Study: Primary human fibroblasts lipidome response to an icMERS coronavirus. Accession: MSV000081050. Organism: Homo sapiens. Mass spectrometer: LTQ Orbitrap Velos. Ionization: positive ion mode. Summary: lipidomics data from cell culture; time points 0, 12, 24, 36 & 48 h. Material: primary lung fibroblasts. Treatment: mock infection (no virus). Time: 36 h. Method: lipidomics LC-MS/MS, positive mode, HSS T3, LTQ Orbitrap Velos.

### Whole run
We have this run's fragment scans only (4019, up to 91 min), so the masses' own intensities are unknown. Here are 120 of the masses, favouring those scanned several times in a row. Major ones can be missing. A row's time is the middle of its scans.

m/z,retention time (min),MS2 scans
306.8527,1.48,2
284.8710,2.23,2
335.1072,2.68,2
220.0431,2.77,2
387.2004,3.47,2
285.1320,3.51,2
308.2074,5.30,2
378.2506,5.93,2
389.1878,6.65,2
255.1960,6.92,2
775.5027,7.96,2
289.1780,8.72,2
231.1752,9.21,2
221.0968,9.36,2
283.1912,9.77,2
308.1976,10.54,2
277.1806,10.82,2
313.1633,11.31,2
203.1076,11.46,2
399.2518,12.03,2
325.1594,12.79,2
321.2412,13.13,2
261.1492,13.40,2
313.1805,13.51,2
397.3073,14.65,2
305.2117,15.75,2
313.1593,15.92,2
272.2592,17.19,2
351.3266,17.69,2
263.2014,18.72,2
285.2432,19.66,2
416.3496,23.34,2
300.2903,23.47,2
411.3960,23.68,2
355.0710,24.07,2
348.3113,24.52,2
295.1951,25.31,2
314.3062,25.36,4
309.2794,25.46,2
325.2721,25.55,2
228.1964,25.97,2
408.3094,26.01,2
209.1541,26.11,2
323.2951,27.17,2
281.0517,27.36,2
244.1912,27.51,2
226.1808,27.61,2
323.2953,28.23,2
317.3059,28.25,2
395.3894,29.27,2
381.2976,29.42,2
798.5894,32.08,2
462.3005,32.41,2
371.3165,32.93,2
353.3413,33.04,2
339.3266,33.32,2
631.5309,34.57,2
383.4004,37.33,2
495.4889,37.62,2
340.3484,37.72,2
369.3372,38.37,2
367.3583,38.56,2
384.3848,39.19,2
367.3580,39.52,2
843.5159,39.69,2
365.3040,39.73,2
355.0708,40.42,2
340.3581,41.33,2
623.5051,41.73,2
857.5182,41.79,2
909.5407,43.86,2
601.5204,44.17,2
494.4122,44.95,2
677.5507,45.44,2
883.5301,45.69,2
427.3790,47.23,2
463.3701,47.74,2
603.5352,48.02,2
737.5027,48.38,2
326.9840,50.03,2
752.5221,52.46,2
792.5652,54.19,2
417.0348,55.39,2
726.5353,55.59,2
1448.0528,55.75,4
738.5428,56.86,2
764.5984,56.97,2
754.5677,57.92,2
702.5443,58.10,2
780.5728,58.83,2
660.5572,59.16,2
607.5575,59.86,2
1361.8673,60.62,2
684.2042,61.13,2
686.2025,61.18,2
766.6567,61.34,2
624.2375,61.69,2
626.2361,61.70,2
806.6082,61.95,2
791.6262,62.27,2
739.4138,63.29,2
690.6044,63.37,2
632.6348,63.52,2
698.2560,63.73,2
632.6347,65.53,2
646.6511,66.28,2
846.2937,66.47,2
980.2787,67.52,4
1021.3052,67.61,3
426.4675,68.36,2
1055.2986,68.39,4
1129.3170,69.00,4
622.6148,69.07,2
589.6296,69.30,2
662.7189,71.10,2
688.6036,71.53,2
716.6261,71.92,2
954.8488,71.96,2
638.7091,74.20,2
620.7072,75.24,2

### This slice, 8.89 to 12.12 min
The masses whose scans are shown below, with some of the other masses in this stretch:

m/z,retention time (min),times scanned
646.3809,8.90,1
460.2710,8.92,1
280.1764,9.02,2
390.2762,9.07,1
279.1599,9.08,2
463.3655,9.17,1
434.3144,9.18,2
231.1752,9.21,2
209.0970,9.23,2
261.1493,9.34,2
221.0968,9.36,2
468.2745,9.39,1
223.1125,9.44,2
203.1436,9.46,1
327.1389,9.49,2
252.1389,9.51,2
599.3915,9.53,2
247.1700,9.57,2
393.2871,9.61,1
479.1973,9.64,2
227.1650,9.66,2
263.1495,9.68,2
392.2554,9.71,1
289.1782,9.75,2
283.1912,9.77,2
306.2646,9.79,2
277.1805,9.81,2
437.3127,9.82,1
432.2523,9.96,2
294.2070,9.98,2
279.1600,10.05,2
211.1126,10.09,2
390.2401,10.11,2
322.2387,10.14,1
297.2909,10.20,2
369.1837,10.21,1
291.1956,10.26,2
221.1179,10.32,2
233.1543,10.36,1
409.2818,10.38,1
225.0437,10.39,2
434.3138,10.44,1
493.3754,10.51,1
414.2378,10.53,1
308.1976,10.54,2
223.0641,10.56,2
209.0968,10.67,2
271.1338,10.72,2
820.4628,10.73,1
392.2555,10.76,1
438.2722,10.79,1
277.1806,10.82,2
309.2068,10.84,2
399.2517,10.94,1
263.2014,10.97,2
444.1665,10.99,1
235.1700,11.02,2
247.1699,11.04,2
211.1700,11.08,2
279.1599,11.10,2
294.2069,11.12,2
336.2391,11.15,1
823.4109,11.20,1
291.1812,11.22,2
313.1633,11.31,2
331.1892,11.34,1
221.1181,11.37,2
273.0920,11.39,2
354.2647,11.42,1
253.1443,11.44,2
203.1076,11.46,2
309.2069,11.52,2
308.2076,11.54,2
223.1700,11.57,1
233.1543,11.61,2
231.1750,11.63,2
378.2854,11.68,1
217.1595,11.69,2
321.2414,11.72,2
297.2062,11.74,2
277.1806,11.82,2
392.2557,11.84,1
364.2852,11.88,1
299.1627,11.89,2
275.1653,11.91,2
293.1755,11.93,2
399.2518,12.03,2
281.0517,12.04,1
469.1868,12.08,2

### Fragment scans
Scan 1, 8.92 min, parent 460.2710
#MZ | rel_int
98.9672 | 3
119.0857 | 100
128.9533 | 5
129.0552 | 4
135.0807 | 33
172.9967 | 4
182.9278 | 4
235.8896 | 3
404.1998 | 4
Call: Small ions: 135.0807 C9H11O+, 119.0857 C9H11+. Formula candidates: C26H38NO6+, score 0.37. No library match.

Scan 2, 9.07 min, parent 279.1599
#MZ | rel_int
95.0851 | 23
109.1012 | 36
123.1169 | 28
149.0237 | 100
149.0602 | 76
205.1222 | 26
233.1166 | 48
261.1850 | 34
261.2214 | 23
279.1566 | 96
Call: C16H23O4+; most likely C16H22O4 as [M+H]+. No structure assigned.
Peaks: 95.0851 C7H11+; 109.1012 C8H13+; 123.1169 C9H15+; 149.0237 C8H5O3+; 149.0602 C9H9O2+; 205.1222 C13H17O2+ loss of C3H6O2; 279.1566 precursor
Structure candidates for C16H22O4 [M+H]+, most likely first: Dibutyl phthalate, CCCCOC(=O)c1ccccc1C(=O)OCCCC (0.14); Octyl hydrogen phthalate, CCCCCCCCOC(=O)c1ccccc1C(=O)O (0.04); Diisobutyl phthalate, CC(C)COC(=O)c1ccccc1C(=O)OCC(C)C (0.03); other (0.79)

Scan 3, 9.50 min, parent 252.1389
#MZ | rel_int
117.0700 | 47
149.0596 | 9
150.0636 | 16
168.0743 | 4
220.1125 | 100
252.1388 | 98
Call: Composition C17H18NO+; not identified further.
Peaks: 117.0700 C9H9+; 220.1125 C16H14N+ loss of CH4O; 252.1388 precursor

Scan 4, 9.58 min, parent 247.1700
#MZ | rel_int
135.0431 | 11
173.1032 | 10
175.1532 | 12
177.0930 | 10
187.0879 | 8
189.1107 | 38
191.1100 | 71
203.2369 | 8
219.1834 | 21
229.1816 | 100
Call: Composition C16H23O2+; not identified further. A better scan would help confirm this. Much of the strong signal is not assigned to this ion.

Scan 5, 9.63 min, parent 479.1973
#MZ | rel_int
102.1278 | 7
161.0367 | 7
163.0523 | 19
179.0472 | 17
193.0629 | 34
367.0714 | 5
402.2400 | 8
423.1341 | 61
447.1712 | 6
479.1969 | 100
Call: Tentative composition C21H37O8P2+.
Peaks: 161.0367 C6H10O3P+; 163.0523 C6H12O3P+; 179.0472 C6H12O4P+; 193.0629 C7H14O4P+; 367.0714 C13H21O8P2+; 423.1341 C17H29O8P2+ loss of C4H8; 447.1712 C20H33O7P2+ loss of CH4O; 479.1969 precursor

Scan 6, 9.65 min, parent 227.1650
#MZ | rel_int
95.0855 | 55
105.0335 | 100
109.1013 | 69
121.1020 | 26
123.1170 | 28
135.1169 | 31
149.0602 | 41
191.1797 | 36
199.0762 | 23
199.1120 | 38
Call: Composition C13H23O3+; not identified further.
Peaks: 95.0855 C7H11+; 105.0335 C7H5O+; 109.1013 C8H13+; 121.1020 C9H13+; 123.1170 C9H15+; 135.1169 C10H15+ loss of C3H8O3

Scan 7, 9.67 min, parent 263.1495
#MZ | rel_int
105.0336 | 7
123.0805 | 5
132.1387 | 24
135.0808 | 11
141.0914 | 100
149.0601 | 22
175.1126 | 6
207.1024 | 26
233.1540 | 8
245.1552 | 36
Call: C12H23O6+; most likely C12H22O6 as [M+H]+. No structure assigned. Another ion of the same compound would help confirm this.
Peaks: 105.0336 C7H5O+; 123.0805 C8H11O+; 135.0808 C9H11O+; 141.0914 C8H13O2+; 149.0601 C9H9O2+

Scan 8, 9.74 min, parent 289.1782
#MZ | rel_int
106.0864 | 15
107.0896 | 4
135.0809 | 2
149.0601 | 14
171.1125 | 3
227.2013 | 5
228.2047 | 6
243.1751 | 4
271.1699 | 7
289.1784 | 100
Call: Small ions: 135.0809 C9H11O+. No confident formula. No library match.

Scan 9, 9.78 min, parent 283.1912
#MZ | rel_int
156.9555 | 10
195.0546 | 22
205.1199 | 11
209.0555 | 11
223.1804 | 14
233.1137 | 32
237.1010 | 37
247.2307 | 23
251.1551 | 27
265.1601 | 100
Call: Tentative composition C16H27O4+. A better scan would help confirm this. Much of the strong signal is not assigned to this ion.

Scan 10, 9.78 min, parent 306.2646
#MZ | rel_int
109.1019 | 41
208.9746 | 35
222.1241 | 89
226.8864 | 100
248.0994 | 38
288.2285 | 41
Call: Tentative composition C16H36NO4+. Another ion of the same compound would help confirm this.

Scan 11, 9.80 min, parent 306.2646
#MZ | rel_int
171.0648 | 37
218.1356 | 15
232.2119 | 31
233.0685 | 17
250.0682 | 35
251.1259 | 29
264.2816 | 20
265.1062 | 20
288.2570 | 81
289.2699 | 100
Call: Tentative composition C16H36NO4+. Another ion of the same compound would help confirm this. Much of the strong signal is not assigned to this ion.

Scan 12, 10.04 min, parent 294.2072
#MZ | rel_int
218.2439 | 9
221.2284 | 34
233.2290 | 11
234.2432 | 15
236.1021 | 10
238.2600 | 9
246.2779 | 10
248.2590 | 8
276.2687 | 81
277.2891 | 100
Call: Tentative composition C17H28NO3+. Much of the strong signal is not assigned to this ion.

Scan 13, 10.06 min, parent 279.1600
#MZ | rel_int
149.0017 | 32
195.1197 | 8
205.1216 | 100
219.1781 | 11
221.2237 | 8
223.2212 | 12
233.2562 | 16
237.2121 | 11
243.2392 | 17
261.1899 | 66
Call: Composition C16H23O4+; not identified further. A better scan would help confirm this. Much of the strong signal is not assigned to this ion.

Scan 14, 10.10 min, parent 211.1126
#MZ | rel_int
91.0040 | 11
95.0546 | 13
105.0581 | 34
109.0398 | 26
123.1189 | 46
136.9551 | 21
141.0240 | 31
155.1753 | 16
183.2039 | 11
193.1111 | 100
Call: Composition C15H15O+; not identified further. A better scan would help confirm this. Much of the strong signal is not assigned to this ion.

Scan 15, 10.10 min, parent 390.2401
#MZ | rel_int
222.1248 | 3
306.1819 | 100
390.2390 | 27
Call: C21H32N3O4+; most likely C21H31N3O4 as [M+H]+. No structure assigned.
Peaks: 306.1819 C16H24N3O3+ loss of C5H8O; 390.2390 precursor

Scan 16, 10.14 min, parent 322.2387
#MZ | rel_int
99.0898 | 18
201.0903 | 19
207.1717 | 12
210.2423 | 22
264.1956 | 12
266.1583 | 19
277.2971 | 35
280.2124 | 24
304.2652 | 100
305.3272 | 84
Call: Tentative composition C19H32NO3+. A better scan would help confirm this. Much of the strong signal is not assigned to this ion.

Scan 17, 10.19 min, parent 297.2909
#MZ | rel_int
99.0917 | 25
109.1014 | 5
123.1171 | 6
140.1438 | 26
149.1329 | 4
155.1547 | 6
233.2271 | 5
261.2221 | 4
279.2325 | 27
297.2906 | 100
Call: C18H37N2O+; most likely C18H36N2O as [M+H]+. No structure assigned.
Peaks: 99.0917 C5H11N2+; 109.1014 C8H13+; 123.1171 C9H15+; 140.1438 C9H18N+; 149.1329 C11H17+; 155.1547 C9H19N2+; 233.2271 C17H29+; 297.2906 precursor
Structure candidates for C18H36N2O [M+H]+, most likely first: N-(2,2,6,6-tetramethylpiperidin-4-yl)nonanamide, CCCCCCCCC(=O)NC1CC(C)(C)NC(C)(C)C1 (0.16); CC1(C)CC(OC2CC(C)(C)NC(C)(C)C2)CC(C)(C)N1 (0.14); CC1(C)CCCC(C)(C)N1N1C(C)(C)CC(O)CC1(C)C (0.10); other (0.60)

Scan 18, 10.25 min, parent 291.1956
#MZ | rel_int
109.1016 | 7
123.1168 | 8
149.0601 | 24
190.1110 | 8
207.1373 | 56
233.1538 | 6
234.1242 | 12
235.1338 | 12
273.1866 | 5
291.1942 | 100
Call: Losses from the precursor: C4H8 to 235.1338. Small ions: 123.1168 C9H15+, 109.1016 C8H13+. No confident formula. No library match.

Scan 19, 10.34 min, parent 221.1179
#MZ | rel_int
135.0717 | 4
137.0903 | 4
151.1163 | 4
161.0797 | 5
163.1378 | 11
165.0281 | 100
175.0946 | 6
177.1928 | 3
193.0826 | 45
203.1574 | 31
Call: Composition C13H17O3+; not identified further. A better scan would help confirm this. Much of the strong signal is not assigned to this ion.

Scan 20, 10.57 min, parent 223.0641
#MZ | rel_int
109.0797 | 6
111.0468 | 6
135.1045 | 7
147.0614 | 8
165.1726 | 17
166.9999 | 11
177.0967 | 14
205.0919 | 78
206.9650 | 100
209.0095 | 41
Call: Reads as siloxane background ion. A better scan would help confirm this.

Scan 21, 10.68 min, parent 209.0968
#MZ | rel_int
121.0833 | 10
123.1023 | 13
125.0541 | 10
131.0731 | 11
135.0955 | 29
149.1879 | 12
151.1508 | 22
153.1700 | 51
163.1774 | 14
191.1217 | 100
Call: Composition C15H13O+; not identified further. A better scan would help confirm this. Much of the strong signal is not assigned to this ion.

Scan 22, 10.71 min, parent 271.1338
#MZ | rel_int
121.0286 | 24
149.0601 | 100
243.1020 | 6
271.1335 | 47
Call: [M+H]+ of C17H18O3, probably bis(4-ethoxyphenyl)methanone, CCOc1ccc(C(=O)c2ccc(OCC)cc2)cc1. Likely class: Benzene and substituted derivatives.
Peaks: 121.0286 C7H5O2+; 149.0601 C9H9O2+; 243.1020 C15H15O3+ loss of C2H4; 271.1335 precursor
Structure candidates for C17H18O3 [M+H]+, most likely first: bis(4-ethoxyphenyl)methanone, CCOc1ccc(C(=O)c2ccc(OCC)cc2)cc1 (0.75); bis(3-ethyl-4-hydroxyphenyl)methanone, CCc1cc(C(=O)c2ccc(O)c(CC)c2)ccc1O (0.03); other (0.22)

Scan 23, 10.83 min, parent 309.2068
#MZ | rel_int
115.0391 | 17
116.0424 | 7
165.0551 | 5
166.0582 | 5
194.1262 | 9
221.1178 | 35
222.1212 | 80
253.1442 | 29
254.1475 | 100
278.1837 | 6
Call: Composition C18H29O4+; not identified further. A better scan would help confirm this. Much of the strong signal is not assigned to this ion.

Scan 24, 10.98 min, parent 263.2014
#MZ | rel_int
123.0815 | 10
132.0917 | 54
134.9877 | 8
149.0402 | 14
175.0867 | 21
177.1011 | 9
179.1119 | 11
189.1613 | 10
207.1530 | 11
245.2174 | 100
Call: Tentative composition C17H27O2+. A better scan would help confirm this. Much of the strong signal is not assigned to this ion.

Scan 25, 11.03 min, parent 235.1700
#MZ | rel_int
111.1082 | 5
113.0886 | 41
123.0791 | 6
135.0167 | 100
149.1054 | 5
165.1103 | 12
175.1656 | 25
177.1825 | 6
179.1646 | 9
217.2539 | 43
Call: Composition C15H23O2+; not identified further. A better scan would help confirm this. Much of the strong signal is not assigned to this ion.

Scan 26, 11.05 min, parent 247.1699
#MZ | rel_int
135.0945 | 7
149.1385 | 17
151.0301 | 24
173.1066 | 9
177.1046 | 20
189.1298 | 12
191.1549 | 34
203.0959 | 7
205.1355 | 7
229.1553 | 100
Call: Composition C16H23O2+; not identified further. A better scan would help confirm this. Much of the strong signal is not assigned to this ion.

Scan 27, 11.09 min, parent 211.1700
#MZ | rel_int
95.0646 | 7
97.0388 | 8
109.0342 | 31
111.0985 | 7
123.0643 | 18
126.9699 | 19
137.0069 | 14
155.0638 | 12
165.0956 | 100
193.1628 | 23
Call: Composition C13H23O2+; not identified further. A better scan would help confirm this. Much of the strong signal is not assigned to this ion.

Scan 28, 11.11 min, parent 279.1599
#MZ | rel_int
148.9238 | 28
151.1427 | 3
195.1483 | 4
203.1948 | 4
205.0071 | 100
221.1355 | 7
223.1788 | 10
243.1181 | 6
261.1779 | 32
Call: Composition C16H23O4+; not identified further. A better scan would help confirm this. Much of the strong signal is not assigned to this ion.

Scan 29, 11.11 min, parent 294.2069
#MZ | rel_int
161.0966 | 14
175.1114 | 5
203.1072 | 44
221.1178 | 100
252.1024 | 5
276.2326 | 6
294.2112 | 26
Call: C17H28NO3+; most likely C17H24O3 as [M+NH4]+. No structure assigned. Likely class: Benzene and substituted derivatives.
Peaks: 161.0966 C11H13O+; 175.1114 C12H15O+; 221.1178 C13H17O3+ loss of C4H11N

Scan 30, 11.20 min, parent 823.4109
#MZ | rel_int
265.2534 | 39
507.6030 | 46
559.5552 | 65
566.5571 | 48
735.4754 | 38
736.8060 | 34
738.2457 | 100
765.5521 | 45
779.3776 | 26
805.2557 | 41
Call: Tentative composition C40H64NaO16+. Another ion of the same compound would help confirm this. Much of the strong signal is not assigned to this ion.

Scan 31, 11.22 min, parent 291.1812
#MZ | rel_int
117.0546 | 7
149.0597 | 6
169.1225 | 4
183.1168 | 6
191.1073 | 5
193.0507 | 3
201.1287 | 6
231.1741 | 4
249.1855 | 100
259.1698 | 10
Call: Tentative composition C14H27O6+. Another ion of the same compound would help confirm this.

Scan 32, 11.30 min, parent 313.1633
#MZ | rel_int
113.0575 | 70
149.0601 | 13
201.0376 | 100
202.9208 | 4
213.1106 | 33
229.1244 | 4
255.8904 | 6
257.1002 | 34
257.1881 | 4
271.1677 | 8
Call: C14H26NaO6+; most likely C14H26O6 as [M+Na]+. No structure assigned.
Peaks: 113.0575 C4H10NaO2+; 149.0601 C9H9O2+; 201.0376 C6H10NaO6+; 213.1106 C9H18NaO4+; 257.1002 C10H18NaO6+ loss of C4H8
Structure candidates for C14H26O6 [M+Na]+, most likely first: CC(C)(C)OC(=O)OCCCCOC(=O)OC(C)(C)C (in silico) (0.14); other (0.86)

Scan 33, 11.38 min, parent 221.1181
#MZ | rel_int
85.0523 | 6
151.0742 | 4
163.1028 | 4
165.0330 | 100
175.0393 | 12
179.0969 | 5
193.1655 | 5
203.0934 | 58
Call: Composition C13H17O3+; not identified further. A better scan would help confirm this. Much of the strong signal is not assigned to this ion.

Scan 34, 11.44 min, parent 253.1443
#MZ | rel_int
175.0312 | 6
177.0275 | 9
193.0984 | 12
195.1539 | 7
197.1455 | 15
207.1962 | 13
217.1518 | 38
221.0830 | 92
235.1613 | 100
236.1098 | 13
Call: Composition C14H21O4+; not identified further. A better scan would help confirm this. Much of the strong signal is not assigned to this ion.

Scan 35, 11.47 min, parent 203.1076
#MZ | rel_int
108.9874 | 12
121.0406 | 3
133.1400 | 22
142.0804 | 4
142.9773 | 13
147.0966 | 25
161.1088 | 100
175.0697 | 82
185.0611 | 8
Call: Tentative composition C13H15O2+. A better scan would help confirm this. Much of the strong signal is not assigned to this ion.

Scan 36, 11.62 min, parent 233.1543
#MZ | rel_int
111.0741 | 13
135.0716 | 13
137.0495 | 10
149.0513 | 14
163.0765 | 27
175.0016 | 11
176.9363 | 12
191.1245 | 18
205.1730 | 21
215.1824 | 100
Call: Composition C15H21O2+; not identified further. A better scan would help confirm this. Much of the strong signal is not assigned to this ion.

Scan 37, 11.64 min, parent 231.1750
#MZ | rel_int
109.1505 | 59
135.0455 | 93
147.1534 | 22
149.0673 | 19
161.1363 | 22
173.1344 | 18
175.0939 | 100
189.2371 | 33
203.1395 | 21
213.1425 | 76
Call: Composition C16H23O+; not identified further. A better scan would help confirm this. Much of the strong signal is not assigned to this ion.

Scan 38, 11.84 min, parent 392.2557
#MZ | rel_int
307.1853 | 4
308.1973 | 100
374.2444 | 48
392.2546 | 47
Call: C21H34N3O4+; most likely C21H33N3O4 as [M+H]+. No structure assigned. A better scan would help confirm this.
Peaks: 308.1973 C16H26N3O3+ loss of C5H8O; 374.2444 C21H32N3O3+ loss of H2O; 392.2546 precursor

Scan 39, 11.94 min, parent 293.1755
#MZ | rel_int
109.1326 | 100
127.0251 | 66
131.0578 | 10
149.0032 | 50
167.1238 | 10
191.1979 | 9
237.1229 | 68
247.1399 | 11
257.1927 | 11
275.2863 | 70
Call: Composition C17H25O4+; not identified further. A better scan would help confirm this. Much of the strong signal is not assigned to this ion.

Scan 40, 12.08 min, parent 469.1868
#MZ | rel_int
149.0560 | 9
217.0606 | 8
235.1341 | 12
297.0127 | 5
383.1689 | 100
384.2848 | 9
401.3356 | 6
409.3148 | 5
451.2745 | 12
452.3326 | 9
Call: Tentative composition C26H29O8+. Another ion of the same compound would help confirm this.

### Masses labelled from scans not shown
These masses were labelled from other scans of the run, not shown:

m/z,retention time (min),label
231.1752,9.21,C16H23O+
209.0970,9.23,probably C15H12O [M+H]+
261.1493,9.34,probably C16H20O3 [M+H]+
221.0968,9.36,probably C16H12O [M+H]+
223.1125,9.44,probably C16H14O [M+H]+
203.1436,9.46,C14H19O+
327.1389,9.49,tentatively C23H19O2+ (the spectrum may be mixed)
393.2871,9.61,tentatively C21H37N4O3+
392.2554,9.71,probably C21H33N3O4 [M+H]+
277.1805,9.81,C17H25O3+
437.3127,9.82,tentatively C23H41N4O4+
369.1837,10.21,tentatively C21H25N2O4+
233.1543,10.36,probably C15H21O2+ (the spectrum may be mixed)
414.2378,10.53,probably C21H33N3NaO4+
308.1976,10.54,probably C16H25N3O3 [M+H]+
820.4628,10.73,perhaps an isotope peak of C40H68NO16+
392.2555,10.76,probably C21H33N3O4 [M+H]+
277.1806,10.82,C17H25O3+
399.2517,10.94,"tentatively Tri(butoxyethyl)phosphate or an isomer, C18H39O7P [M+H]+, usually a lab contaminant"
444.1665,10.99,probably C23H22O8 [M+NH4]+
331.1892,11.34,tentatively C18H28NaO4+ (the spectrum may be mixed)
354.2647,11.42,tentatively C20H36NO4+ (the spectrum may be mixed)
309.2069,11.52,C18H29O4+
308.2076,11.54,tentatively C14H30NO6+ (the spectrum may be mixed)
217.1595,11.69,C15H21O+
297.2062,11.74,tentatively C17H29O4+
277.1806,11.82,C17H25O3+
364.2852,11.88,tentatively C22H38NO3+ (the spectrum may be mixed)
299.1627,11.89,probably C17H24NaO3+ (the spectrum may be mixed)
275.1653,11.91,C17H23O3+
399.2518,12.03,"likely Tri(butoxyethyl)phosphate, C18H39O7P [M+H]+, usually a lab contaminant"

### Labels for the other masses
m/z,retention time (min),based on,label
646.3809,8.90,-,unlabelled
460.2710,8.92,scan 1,unlabelled
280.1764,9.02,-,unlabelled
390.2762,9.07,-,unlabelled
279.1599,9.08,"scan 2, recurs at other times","probably C16H22O4 [M+H]+ (perhaps background, or a peak's tail)"
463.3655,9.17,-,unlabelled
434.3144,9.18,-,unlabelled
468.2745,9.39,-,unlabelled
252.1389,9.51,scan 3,C17H18NO+
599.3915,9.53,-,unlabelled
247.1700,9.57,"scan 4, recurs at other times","probably C16H23O2+ (the spectrum may be mixed) (perhaps background, or a peak's tail)"
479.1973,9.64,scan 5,tentatively C21H37O8P2+
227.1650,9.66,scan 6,C13H23O3+
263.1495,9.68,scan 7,probably C12H22O6 [M+H]+
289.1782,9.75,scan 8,unlabelled
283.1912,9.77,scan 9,tentatively C16H27O4+ (the spectrum may be mixed)
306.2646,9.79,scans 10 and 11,tentatively C16H36NO4+
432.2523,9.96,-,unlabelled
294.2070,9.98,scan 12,tentatively C17H28NO3+ (the spectrum may be mixed)
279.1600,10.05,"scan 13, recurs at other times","probably C16H23O4+ (the spectrum may be mixed) (perhaps background, or a peak's tail)"
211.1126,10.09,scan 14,probably C15H15O+ (the spectrum may be mixed)
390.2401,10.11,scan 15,probably C21H31N3O4 [M+H]+
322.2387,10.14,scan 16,tentatively C19H32NO3+ (the spectrum may be mixed)
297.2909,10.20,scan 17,probably C18H36N2O [M+H]+
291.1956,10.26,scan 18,unlabelled
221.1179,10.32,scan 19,probably C13H17O3+ (the spectrum may be mixed)
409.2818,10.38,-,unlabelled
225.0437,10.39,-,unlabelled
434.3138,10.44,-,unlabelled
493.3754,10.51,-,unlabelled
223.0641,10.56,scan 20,probably a siloxane background ion
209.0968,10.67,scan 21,probably C15H13O+ (the spectrum may be mixed)
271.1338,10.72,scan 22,"likely bis(4-ethoxyphenyl)methanone, C17H18O3 [M+H]+"
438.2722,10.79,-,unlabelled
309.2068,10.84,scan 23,probably C18H29O4+ (the spectrum may be mixed)
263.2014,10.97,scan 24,tentatively C17H27O2+ (the spectrum may be mixed)
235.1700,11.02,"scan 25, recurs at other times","probably C15H23O2+ (the spectrum may be mixed) (perhaps background, or a peak's tail)"
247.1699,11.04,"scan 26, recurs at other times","probably C16H23O2+ (the spectrum may be mixed) (perhaps background, or a peak's tail)"
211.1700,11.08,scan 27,probably C13H23O2+ (the spectrum may be mixed)
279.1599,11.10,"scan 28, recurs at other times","probably C16H23O4+ (the spectrum may be mixed) (perhaps background, or a peak's tail)"
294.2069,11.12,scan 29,probably C17H24O3 [M+NH4]+
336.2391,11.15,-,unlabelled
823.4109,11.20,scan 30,tentatively C40H64NaO16+ (the spectrum may be mixed)
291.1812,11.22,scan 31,tentatively C14H27O6+
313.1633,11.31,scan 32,probably C14H26O6 [M+Na]+
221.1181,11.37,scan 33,probably C13H17O3+ (the spectrum may be mixed)
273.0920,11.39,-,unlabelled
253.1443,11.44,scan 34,probably C14H21O4+ (the spectrum may be mixed)
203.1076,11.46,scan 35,tentatively C13H15O2+ (the spectrum may be mixed)
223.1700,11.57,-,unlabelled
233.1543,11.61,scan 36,probably C15H21O2+ (the spectrum may be mixed)
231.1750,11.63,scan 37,probably C16H23O+ (the spectrum may be mixed)
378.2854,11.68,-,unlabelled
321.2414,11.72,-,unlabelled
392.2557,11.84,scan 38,probably C21H33N3O4 [M+H]+
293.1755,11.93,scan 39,probably C17H25O4+ (the spectrum may be mixed)
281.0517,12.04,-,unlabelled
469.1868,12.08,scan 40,tentatively C26H29O8+